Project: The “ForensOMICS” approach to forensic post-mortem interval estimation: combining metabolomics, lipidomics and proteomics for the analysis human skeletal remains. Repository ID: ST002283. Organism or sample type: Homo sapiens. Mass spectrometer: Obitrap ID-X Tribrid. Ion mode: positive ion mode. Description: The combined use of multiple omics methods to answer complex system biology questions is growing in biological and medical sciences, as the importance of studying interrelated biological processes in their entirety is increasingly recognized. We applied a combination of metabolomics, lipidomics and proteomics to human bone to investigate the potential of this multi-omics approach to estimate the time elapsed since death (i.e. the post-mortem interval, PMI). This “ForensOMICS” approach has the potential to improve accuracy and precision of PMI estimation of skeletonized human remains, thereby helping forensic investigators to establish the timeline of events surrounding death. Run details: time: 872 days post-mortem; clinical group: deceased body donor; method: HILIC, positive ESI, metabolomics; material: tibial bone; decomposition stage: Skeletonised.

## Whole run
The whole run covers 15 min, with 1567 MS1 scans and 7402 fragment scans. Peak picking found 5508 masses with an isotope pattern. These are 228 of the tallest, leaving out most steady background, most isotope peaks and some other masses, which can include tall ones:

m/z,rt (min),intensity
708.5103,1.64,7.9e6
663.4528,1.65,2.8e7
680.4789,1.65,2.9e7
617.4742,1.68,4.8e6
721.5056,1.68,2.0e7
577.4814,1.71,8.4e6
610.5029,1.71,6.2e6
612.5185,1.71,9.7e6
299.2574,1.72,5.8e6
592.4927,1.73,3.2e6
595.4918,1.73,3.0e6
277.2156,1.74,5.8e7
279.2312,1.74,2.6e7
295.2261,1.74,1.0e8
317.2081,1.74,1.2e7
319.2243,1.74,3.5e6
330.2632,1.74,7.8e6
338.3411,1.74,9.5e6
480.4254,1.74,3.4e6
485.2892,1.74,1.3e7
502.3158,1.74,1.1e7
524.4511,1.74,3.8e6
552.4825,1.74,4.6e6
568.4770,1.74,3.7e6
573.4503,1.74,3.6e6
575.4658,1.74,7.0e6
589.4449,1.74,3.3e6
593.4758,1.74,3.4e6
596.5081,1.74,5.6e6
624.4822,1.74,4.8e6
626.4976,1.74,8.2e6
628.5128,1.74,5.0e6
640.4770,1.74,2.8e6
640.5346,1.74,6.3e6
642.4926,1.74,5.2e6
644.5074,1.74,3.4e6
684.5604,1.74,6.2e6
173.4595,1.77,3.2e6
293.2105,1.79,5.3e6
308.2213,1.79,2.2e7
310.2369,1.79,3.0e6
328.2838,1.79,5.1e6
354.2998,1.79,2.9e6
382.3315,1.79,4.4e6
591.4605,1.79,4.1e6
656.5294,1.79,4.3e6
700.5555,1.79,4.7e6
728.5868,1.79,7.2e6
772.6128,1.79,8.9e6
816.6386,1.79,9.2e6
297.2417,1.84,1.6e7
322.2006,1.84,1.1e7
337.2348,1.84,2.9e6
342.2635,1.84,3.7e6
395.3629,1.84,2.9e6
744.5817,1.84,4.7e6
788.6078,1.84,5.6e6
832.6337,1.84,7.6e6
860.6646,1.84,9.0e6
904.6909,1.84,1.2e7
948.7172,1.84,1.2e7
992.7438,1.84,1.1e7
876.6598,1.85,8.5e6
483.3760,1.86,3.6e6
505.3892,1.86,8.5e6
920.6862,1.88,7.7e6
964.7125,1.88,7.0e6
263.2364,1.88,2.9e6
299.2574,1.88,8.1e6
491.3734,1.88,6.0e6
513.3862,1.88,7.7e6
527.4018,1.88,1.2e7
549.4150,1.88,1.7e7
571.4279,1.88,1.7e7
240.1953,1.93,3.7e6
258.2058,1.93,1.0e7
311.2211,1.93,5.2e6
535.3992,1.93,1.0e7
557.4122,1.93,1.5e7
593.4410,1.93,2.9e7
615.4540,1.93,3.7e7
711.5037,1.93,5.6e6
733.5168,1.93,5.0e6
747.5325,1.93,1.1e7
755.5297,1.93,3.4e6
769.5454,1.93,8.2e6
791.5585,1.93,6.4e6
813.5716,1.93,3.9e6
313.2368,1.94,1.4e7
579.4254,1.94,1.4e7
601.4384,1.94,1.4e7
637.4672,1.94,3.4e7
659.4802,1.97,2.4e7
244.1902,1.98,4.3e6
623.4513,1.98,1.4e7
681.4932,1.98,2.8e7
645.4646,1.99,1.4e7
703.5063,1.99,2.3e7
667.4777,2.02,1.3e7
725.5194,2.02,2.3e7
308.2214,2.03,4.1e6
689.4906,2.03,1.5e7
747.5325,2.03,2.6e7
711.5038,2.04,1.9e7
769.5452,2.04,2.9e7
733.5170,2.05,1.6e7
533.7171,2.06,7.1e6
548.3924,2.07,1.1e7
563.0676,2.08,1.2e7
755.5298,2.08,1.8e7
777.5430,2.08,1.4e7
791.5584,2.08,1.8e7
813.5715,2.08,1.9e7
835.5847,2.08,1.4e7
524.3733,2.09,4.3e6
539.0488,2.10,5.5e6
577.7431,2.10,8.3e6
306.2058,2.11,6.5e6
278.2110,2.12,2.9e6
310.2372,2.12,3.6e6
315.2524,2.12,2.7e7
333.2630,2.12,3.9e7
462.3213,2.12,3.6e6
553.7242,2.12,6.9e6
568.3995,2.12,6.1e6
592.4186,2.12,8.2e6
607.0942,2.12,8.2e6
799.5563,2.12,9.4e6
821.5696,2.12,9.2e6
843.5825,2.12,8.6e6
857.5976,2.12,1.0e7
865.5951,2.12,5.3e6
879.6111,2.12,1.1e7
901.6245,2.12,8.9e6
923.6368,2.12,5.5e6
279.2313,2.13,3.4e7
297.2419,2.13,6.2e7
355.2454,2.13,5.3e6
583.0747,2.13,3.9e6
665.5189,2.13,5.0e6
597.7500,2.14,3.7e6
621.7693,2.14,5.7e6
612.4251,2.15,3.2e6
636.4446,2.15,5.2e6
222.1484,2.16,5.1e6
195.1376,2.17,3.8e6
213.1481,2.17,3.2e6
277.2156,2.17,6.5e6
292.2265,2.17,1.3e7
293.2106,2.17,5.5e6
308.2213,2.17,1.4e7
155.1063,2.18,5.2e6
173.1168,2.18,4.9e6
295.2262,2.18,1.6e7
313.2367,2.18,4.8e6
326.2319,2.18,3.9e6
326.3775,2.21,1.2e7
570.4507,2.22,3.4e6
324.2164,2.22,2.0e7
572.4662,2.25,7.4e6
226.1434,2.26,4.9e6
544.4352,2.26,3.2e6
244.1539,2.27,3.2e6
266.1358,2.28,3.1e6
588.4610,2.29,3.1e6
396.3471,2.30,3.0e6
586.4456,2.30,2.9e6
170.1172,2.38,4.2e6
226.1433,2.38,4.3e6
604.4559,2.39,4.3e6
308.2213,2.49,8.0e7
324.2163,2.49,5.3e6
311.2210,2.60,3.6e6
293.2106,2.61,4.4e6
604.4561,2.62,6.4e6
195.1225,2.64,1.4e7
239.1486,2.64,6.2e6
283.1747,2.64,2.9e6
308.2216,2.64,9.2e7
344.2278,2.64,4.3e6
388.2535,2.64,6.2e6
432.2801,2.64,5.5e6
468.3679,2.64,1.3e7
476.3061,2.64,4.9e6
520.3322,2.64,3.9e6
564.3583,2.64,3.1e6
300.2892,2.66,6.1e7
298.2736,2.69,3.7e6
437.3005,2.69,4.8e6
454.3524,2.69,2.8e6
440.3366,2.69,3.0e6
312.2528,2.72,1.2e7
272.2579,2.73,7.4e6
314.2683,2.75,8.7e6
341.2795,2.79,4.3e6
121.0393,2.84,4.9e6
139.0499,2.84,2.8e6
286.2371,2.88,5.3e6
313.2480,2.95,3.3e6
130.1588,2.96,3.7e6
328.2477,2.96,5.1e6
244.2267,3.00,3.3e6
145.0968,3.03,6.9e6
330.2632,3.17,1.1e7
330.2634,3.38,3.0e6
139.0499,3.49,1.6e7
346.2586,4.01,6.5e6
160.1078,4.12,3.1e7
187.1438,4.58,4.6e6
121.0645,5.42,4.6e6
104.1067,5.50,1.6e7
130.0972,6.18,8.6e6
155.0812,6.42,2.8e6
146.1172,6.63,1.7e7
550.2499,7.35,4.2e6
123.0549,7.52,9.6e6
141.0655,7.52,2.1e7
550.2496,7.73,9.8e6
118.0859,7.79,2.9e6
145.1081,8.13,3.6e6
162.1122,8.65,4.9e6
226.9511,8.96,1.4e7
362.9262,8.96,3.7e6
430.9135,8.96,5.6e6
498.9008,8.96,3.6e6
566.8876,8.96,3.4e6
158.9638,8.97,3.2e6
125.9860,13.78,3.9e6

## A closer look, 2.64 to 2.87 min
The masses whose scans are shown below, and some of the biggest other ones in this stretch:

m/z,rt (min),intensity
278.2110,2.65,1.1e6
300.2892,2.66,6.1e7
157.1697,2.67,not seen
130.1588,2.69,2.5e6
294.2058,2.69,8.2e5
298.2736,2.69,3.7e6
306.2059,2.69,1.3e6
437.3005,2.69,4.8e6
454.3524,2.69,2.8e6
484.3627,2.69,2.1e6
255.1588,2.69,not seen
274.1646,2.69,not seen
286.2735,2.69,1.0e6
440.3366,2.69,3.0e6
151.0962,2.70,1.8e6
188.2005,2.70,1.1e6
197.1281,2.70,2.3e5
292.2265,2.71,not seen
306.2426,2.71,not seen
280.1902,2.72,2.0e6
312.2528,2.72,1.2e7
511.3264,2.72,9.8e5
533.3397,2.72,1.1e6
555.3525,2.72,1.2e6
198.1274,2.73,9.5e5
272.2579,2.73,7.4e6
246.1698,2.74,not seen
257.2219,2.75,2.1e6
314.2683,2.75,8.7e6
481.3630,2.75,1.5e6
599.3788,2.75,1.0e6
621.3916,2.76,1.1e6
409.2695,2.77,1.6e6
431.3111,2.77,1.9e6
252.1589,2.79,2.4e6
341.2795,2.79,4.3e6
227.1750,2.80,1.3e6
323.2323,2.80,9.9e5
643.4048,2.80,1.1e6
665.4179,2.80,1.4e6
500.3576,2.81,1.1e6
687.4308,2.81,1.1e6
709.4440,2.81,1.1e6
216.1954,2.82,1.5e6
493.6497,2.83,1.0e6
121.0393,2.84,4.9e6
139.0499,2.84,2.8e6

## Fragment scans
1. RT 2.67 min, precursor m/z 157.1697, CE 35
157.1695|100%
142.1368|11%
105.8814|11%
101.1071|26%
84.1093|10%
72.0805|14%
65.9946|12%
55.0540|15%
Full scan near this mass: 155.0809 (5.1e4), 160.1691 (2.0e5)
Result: Likely formula C9H20N2 ([M+H]+, ion C9H21N2+). Confidence 0.93.
Fragment ions: 157.1695 = C9H21N2+ precursor; 101.1071 = C5H13N2+; 72.0805 = C4H10N+; 55.0540 = C4H7+
Candidates for C9H20N2 [M+H]+, with the chance of each: 5,5,7,7-tetramethyl-1,4-diazepane, CC1(C)CC(C)(C)NCCN1, p=0.19; N'-cyclopentylbutane-1,4-diamine, NCCCCNC1CCCC1, p=0.05; 1,2,7,7-tetramethyl-1,4-diazepane, CC1CNCCC(C)(C)N1C, p=0.05; none of these, p=0.71

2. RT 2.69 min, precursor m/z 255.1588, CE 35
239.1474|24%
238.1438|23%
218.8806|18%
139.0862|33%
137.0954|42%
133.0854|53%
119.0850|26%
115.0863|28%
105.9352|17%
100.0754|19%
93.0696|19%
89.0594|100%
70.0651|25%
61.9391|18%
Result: Not annotated.

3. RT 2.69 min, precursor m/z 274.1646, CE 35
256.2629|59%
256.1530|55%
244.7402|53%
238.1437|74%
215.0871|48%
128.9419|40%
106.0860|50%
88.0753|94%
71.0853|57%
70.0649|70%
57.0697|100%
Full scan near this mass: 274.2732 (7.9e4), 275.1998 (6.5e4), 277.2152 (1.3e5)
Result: Best ion formula, uncertain: C13H24NO5+. Confidence 0.75.
Fragment ions: 256.1530 = C13H22NO4+; 238.1437 = C13H20NO3+; 106.0860 = C4H12NO2+; 88.0753 = C4H10NO+; 71.0853 = C5H11+; 70.0649 = C4H8N+; 57.0697 = C4H9+

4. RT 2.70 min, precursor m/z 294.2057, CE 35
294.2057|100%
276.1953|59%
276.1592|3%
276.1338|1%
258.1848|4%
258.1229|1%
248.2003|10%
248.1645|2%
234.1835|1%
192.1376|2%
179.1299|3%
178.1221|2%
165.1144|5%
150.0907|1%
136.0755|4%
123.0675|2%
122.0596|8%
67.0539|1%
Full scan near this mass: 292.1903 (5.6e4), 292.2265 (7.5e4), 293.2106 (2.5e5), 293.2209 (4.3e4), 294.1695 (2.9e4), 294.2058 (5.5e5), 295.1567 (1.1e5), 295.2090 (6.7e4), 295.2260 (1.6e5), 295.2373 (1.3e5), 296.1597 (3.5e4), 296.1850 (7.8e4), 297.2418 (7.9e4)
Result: Likely formula C17H27NO3 ([M+H]+, ion C17H28NO3+). Confidence 0.98.
Fragment ions: 294.2057 = C17H28NO3+ precursor; 276.1953 = C17H26NO2+; 258.1848 = C17H24NO+; 248.2003 = C16H26NO+; 136.0755 = C8H10NO+; 122.0596 = C7H8NO+

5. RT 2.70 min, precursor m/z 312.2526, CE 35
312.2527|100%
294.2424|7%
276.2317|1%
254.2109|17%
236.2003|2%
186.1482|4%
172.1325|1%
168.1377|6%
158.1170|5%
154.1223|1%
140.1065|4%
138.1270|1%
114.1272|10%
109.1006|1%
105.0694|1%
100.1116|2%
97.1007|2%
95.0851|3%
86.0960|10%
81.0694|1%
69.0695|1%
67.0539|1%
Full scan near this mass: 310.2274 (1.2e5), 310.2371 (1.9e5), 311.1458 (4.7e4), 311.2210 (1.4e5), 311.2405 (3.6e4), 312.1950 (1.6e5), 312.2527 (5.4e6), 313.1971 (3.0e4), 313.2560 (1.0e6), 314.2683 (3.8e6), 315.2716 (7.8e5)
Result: Composition C18H34NO3+; not identified further. Confidence 0.99.
Fragment ions: 312.2527 = C18H34NO3+ precursor; 294.2424 = C18H32NO2+; 276.2317 = C18H30NO+; 254.2109 = C15H28NO2+; 236.2003 = C15H26NO+; 186.1482 = C10H20NO2+; 168.1377 = C10H18NO+; 158.1170 = C8H16NO2+; 154.1223 = C9H16NO+; 140.1065 = C8H14NO+; 138.1270 = C9H16N+; 114.1272 = C7H16N+; 105.0694 = C8H9+; 100.1116 = C6H14N+; 97.1007 = C7H13+; 95.0851 = C7H11+; 86.0960 = C5H12N+; 81.0694 = C6H9+; 69.0695 = C5H9+; 67.0539 = C5H7+

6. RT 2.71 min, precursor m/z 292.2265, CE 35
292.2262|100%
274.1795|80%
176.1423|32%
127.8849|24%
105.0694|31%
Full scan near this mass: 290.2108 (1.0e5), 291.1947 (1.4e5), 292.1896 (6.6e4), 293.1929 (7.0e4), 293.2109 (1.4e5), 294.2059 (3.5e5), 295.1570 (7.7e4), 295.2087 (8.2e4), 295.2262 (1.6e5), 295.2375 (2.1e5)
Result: Likely formula C18H29NO2 ([M+H]+, ion C18H30NO2+).

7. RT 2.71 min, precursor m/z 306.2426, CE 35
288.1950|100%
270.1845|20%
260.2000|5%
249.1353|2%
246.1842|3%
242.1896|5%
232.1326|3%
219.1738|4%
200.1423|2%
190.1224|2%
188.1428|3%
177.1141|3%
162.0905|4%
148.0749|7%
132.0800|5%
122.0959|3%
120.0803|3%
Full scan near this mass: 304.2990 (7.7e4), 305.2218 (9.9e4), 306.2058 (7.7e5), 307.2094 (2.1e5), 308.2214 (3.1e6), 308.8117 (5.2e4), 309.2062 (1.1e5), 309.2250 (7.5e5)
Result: Best ion formula, uncertain: C19H32NO2+. A better scan would help confirm this.

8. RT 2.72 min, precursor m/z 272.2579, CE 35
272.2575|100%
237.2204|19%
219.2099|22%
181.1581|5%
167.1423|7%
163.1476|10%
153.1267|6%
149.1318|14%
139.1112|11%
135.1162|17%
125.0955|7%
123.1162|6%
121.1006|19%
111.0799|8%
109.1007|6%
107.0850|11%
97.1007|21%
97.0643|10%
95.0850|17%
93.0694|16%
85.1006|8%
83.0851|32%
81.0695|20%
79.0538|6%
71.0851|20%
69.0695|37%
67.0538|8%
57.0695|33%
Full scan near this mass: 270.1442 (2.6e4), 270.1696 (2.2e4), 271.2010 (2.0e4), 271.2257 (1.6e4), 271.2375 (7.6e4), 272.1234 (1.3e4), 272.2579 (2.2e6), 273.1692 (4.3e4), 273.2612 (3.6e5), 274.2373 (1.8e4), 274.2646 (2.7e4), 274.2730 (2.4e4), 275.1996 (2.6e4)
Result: Composition C16H34NO2+; not identified further. Confidence 1.00.
Fragment ions: 272.2575 = C16H34NO2+ precursor; 237.2204 = C16H29O+; 219.2099 = C16H27+; 149.1318 = C11H17+; 139.1112 = C9H15O+; 135.1162 = C10H15+; 125.0955 = C8H13O+; 123.1162 = C9H15+; 121.1006 = C9H13+; 111.0799 = C7H11O+; 109.1007 = C8H13+; 107.0850 = C8H11+; 97.1007 = C7H13+; 97.0643 = C6H9O+; 95.0850 = C7H11+; 93.0694 = C7H9+; 85.1006 = C6H13+; 83.0851 = C6H11+; 81.0695 = C6H9+; 79.0538 = C6H7+; 71.0851 = C5H11+; 69.0695 = C5H9+; 67.0538 = C5H7+; 57.0695 = C4H9+

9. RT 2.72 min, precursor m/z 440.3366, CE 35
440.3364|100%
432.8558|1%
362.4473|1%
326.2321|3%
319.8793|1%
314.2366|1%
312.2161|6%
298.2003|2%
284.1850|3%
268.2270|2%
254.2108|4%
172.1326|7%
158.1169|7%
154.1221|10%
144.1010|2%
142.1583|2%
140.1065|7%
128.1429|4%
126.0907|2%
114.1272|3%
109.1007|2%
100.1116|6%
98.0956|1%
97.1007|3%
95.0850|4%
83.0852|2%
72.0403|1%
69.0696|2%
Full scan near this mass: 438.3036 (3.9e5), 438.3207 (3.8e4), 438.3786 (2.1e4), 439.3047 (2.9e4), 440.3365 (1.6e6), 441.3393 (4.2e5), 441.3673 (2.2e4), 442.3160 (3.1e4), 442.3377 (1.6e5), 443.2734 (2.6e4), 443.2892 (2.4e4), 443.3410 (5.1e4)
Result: Composition C25H46NO5+; not identified further. Confidence 0.97.
Fragment ions: 440.3364 = C25H46NO5+ precursor; 326.2321 = C18H32NO4+; 312.2161 = C17H30NO4+; 298.2003 = C16H28NO4+; 284.1850 = C15H26NO4+; 268.2270 = C16H30NO2+; 254.2108 = C15H28NO2+; 172.1326 = C9H18NO2+; 158.1169 = C8H16NO2+; 154.1221 = C9H16NO+; 144.1010 = C7H14NO2+; 142.1583 = C9H20N+; 140.1065 = C8H14NO+; 128.1429 = C8H18N+; 126.0907 = C7H12NO+; 114.1272 = C7H16N+; 109.1007 = C8H13+; 100.1116 = C6H14N+; 98.0956 = C6H12N+; 97.1007 = C7H13+; 95.0850 = C7H11+; 83.0852 = C6H11+; 69.0696 = C5H9+

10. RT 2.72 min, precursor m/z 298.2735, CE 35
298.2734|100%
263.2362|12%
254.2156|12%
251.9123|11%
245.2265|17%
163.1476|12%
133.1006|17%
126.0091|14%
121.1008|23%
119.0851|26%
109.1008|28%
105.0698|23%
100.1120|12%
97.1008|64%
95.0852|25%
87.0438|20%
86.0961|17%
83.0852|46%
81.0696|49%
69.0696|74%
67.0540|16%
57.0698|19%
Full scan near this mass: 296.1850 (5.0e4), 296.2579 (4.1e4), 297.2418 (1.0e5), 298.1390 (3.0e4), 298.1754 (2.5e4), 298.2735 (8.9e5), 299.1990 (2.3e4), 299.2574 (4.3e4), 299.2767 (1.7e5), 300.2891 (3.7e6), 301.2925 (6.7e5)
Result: Composition C18H36NO2+; not identified further. Confidence 0.99.
Fragment ions: 298.2734 = C18H36NO2+ precursor; 263.2362 = C18H31O+; 163.1476 = C12H19+; 133.1006 = C10H13+; 121.1008 = C9H13+; 119.0851 = C9H11+; 109.1008 = C8H13+; 105.0698 = C8H9+; 97.1008 = C7H13+; 95.0852 = C7H11+; 87.0438 = C4H7O2+; 83.0852 = C6H11+; 81.0696 = C6H9+; 69.0696 = C5H9+; 67.0540 = C5H7+; 57.0698 = C4H9+

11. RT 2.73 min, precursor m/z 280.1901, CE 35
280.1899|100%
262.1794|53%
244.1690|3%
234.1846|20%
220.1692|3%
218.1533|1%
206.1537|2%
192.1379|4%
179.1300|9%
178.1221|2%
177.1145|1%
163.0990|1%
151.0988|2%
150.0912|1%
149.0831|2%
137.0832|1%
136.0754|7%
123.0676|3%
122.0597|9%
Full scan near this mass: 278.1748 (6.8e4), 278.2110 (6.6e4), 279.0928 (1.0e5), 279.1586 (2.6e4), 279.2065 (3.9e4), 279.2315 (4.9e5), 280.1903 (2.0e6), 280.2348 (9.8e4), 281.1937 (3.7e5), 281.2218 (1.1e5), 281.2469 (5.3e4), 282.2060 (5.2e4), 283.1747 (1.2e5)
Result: Likely formula C16H25NO3 ([M+H]+, ion C16H26NO3+). Confidence 0.96.
Fragment ions: 280.1899 = C16H26NO3+ precursor; 262.1794 = C16H24NO2+; 244.1690 = C16H22NO+; 234.1846 = C15H24NO+; 220.1692 = C14H22NO+; 192.1379 = C12H18NO+; 179.1300 = C11H17NO+•; 178.1221 = C11H16NO+; 136.0754 = C8H10NO+; 122.0597 = C7H8NO+

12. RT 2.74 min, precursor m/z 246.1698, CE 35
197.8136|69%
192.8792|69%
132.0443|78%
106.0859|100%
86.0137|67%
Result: Best ion formula, uncertain: C12H24NO4+.

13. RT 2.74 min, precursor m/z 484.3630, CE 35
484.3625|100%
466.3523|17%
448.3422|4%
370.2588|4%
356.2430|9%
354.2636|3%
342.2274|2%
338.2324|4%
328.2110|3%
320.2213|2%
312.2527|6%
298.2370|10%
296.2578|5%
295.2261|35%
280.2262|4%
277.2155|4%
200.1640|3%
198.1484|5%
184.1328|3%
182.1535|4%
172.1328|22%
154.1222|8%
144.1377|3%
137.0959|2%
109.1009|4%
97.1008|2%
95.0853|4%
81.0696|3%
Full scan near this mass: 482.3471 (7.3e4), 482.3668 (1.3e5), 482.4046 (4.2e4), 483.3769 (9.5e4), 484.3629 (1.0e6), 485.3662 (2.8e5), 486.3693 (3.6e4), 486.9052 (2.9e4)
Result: Formula C27H49NO6 ([M+H]+), rings plus double bonds: 4. No structure assigned.
Fragment ions: 484.3625 = C27H50NO6+ precursor; 466.3523 = C27H48NO5+; 356.2430 = C19H34NO5+; 354.2636 = C20H36NO4+; 338.2324 = C19H32NO4+; 328.2110 = C17H30NO5+; 312.2527 = C18H34NO3+; 298.2370 = C17H32NO3+; 296.2578 = C18H34NO2+; 295.2261 = C18H31O3+; 280.2262 = C17H30NO2+; 277.2155 = C18H29O2+; 200.1640 = C11H22NO2+; 198.1484 = C11H20NO2+; 184.1328 = C10H18NO2+; 182.1535 = C11H20NO+; 172.1328 = C9H18NO2+; 154.1222 = C9H16NO+; 144.1377 = C8H18NO+; 137.0959 = C9H13O+; 109.1009 = C8H13+; 97.1008 = C7H13+; 95.0853 = C7H11+; 81.0696 = C6H9+

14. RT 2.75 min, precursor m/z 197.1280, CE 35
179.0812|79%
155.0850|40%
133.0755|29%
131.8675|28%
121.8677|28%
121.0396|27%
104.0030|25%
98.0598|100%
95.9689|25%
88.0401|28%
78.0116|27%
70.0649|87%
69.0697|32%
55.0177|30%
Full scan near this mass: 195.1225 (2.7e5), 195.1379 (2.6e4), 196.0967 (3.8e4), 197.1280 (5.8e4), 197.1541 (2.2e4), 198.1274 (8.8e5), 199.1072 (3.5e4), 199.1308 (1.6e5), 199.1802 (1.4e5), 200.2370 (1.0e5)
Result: No annotation.

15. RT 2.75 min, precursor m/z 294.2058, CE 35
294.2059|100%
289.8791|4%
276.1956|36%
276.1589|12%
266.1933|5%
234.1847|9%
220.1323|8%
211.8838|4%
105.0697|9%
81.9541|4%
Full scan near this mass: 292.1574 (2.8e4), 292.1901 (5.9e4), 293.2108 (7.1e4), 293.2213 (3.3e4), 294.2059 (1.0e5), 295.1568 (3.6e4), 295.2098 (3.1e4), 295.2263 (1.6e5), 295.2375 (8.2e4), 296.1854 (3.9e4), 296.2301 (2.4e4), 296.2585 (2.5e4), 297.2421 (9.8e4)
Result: Likely formula C17H27NO3 ([M+H]+, ion C17H28NO3+). Confidence 0.81.
Fragment ions: 294.2059 = C17H28NO3+ precursor; 276.1956 = C17H26NO2+; 234.1847 = C15H24NO+; 220.1323 = C13H18NO2+; 105.0697 = C8H9+

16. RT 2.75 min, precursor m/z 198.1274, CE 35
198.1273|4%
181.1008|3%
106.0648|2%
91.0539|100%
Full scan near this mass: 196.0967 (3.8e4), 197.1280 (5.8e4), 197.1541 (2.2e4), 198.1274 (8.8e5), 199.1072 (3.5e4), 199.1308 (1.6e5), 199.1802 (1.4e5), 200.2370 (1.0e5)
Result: Composition C14H16N+; not identified further. Confidence 1.00.
Fragment ions: 198.1273 = C14H16N+ precursor; 91.0539 = C7H7+

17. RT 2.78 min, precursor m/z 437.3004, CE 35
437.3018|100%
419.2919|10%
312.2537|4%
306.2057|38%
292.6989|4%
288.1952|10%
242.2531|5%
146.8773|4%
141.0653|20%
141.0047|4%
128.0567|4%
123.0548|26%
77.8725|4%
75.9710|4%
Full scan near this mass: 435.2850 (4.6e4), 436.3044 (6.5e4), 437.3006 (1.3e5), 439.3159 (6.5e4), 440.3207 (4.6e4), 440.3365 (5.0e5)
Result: Likely formula C24H40N2O5 ([M+H]+, ion C24H41N2O5+). A better scan would help confirm this. Confidence 0.72.
Fragment ions: 437.3018 = C24H41N2O5+ precursor; 306.2057 = C18H28NO3+; 288.1952 = C18H26NO2+; 141.0653 = C6H9N2O2+; 141.0047 = C5H3NO4+•; 123.0548 = C6H7N2O+

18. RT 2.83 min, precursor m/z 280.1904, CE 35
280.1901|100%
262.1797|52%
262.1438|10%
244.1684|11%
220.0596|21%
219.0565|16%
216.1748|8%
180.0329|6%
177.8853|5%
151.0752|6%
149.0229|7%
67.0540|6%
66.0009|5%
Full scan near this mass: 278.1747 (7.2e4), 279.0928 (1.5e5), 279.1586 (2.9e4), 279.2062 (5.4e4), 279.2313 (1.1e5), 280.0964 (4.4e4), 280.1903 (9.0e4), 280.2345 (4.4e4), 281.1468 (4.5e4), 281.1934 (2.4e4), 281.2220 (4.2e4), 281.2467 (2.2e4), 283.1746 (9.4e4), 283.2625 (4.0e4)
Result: Best ion formula, uncertain: C16H26NO3+. Confidence 0.82.
Fragment ions: 280.1901 = C16H26NO3+ precursor; 262.1797 = C16H24NO2+; 244.1684 = C16H22NO+; 216.1748 = C15H22N+; 151.0752 = C9H11O2+; 149.0229 = C8H5O3+; 67.0540 = C5H7+
Candidates for C16H25NO3 [M+H]+, with the chance of each: Serratine, CC1(O)CC(O)C23CCCN4CCCC42C(=O)CC3C1, p=0.16; CC1CC(O)C23CCCN4CCCC42C(=O)CC3C1O, p=0.11; CC1CC2CC(=O)C3CCCN4CCC(O)C2(O)C34C1, p=0.06; CC1CC2CC(=O)C3(O)CCCN4CCCC23C4(O)C1, p=0.05; none of these, p=0.62

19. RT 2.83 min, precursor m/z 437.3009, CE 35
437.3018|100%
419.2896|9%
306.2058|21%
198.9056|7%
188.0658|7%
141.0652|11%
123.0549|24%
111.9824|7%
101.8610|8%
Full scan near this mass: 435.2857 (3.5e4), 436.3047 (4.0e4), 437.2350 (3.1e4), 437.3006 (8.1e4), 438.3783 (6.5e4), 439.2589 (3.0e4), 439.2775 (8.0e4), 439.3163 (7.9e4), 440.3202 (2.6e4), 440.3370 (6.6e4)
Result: Likely formula C24H40N2O5 ([M+H]+, ion C24H41N2O5+). A better scan would help confirm this. Confidence 0.71.
Fragment ions: 437.3018 = C24H41N2O5+ precursor; 419.2896 = C24H39N2O4+; 306.2058 = C18H28NO3+; 141.0652 = C6H9N2O2+; 123.0549 = C6H7N2O+

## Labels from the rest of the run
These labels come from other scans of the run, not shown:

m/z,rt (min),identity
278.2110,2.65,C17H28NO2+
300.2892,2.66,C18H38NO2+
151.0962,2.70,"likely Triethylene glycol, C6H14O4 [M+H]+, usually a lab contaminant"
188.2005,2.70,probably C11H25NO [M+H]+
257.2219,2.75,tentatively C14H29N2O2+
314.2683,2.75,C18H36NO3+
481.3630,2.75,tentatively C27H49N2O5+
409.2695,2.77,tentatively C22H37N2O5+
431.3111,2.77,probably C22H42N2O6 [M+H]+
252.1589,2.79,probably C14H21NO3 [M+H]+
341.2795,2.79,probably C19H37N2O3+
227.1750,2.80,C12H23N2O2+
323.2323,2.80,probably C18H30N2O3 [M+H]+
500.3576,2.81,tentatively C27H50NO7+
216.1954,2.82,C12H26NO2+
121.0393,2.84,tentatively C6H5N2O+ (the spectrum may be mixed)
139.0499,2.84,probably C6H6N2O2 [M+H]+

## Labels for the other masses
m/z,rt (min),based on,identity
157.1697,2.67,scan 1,"probably C9H20N2 [M+H]+ (not in the survey scan, so doubtful)"
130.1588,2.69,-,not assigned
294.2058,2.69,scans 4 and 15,probably C17H27NO3 [M+H]+
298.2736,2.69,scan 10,C18H36NO2+
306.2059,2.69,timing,probably an in-source fragment of the molecule that gives 437.3005 (C24H40N2O5)
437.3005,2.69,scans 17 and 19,probably C24H40N2O5 [M+H]+
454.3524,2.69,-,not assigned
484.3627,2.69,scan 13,probably C27H49NO6 [M+H]+
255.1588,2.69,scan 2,not assigned
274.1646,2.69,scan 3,"tentatively C13H24NO5+ (not in the survey scan, so doubtful)"
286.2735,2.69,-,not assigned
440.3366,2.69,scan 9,C25H46NO5+
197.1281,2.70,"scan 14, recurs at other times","not assigned (perhaps background, or a peak's tail)"
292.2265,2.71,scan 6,"probably C18H29NO2 [M+H]+ (not in the survey scan, so doubtful)"
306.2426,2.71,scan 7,"tentatively C19H32NO2+ (not in the survey scan, so doubtful)"
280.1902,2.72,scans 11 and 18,"probably C16H25NO3 [M+H]+, in a PEG-type series, so probably a contaminant"
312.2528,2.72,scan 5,C18H34NO3+
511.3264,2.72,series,"probably a PEG-type polymer or detergent, one of a series 44.026 Da apart in neutral mass"
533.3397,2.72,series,"probably a PEG-type polymer or detergent, one of a series 44.026 Da apart in neutral mass"
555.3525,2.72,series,"probably a PEG-type polymer or detergent, one of a series 44.026 Da apart in neutral mass"
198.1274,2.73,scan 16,C14H16N+
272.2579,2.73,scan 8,C16H34NO2+
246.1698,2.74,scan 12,"tentatively C12H24NO4+ (not in the survey scan, so doubtful)"
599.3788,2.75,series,"probably a PEG-type polymer or detergent, one of a series 44.026 Da apart in neutral mass"
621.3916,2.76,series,"probably a PEG-type polymer or detergent, one of a series 44.026 Da apart in neutral mass"
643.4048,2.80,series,"probably a PEG-type polymer or detergent, one of a series 44.026 Da apart in neutral mass"
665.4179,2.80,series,"probably a PEG-type polymer or detergent, one of a series 44.026 Da apart in neutral mass"
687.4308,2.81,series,"probably a PEG-type polymer or detergent, one of a series 44.026 Da apart in neutral mass"
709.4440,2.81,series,"probably a PEG-type polymer or detergent, one of a series 44.026 Da apart in neutral mass"
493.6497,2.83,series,"probably a PEG-type polymer or detergent, one of a series 44.026 Da apart in neutral mass"

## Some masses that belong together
- At 2.69 min, 2 masses probably come from one molecule, C24H40N2O5: 437.3005 [M+H]+ and 306.2059 fragment.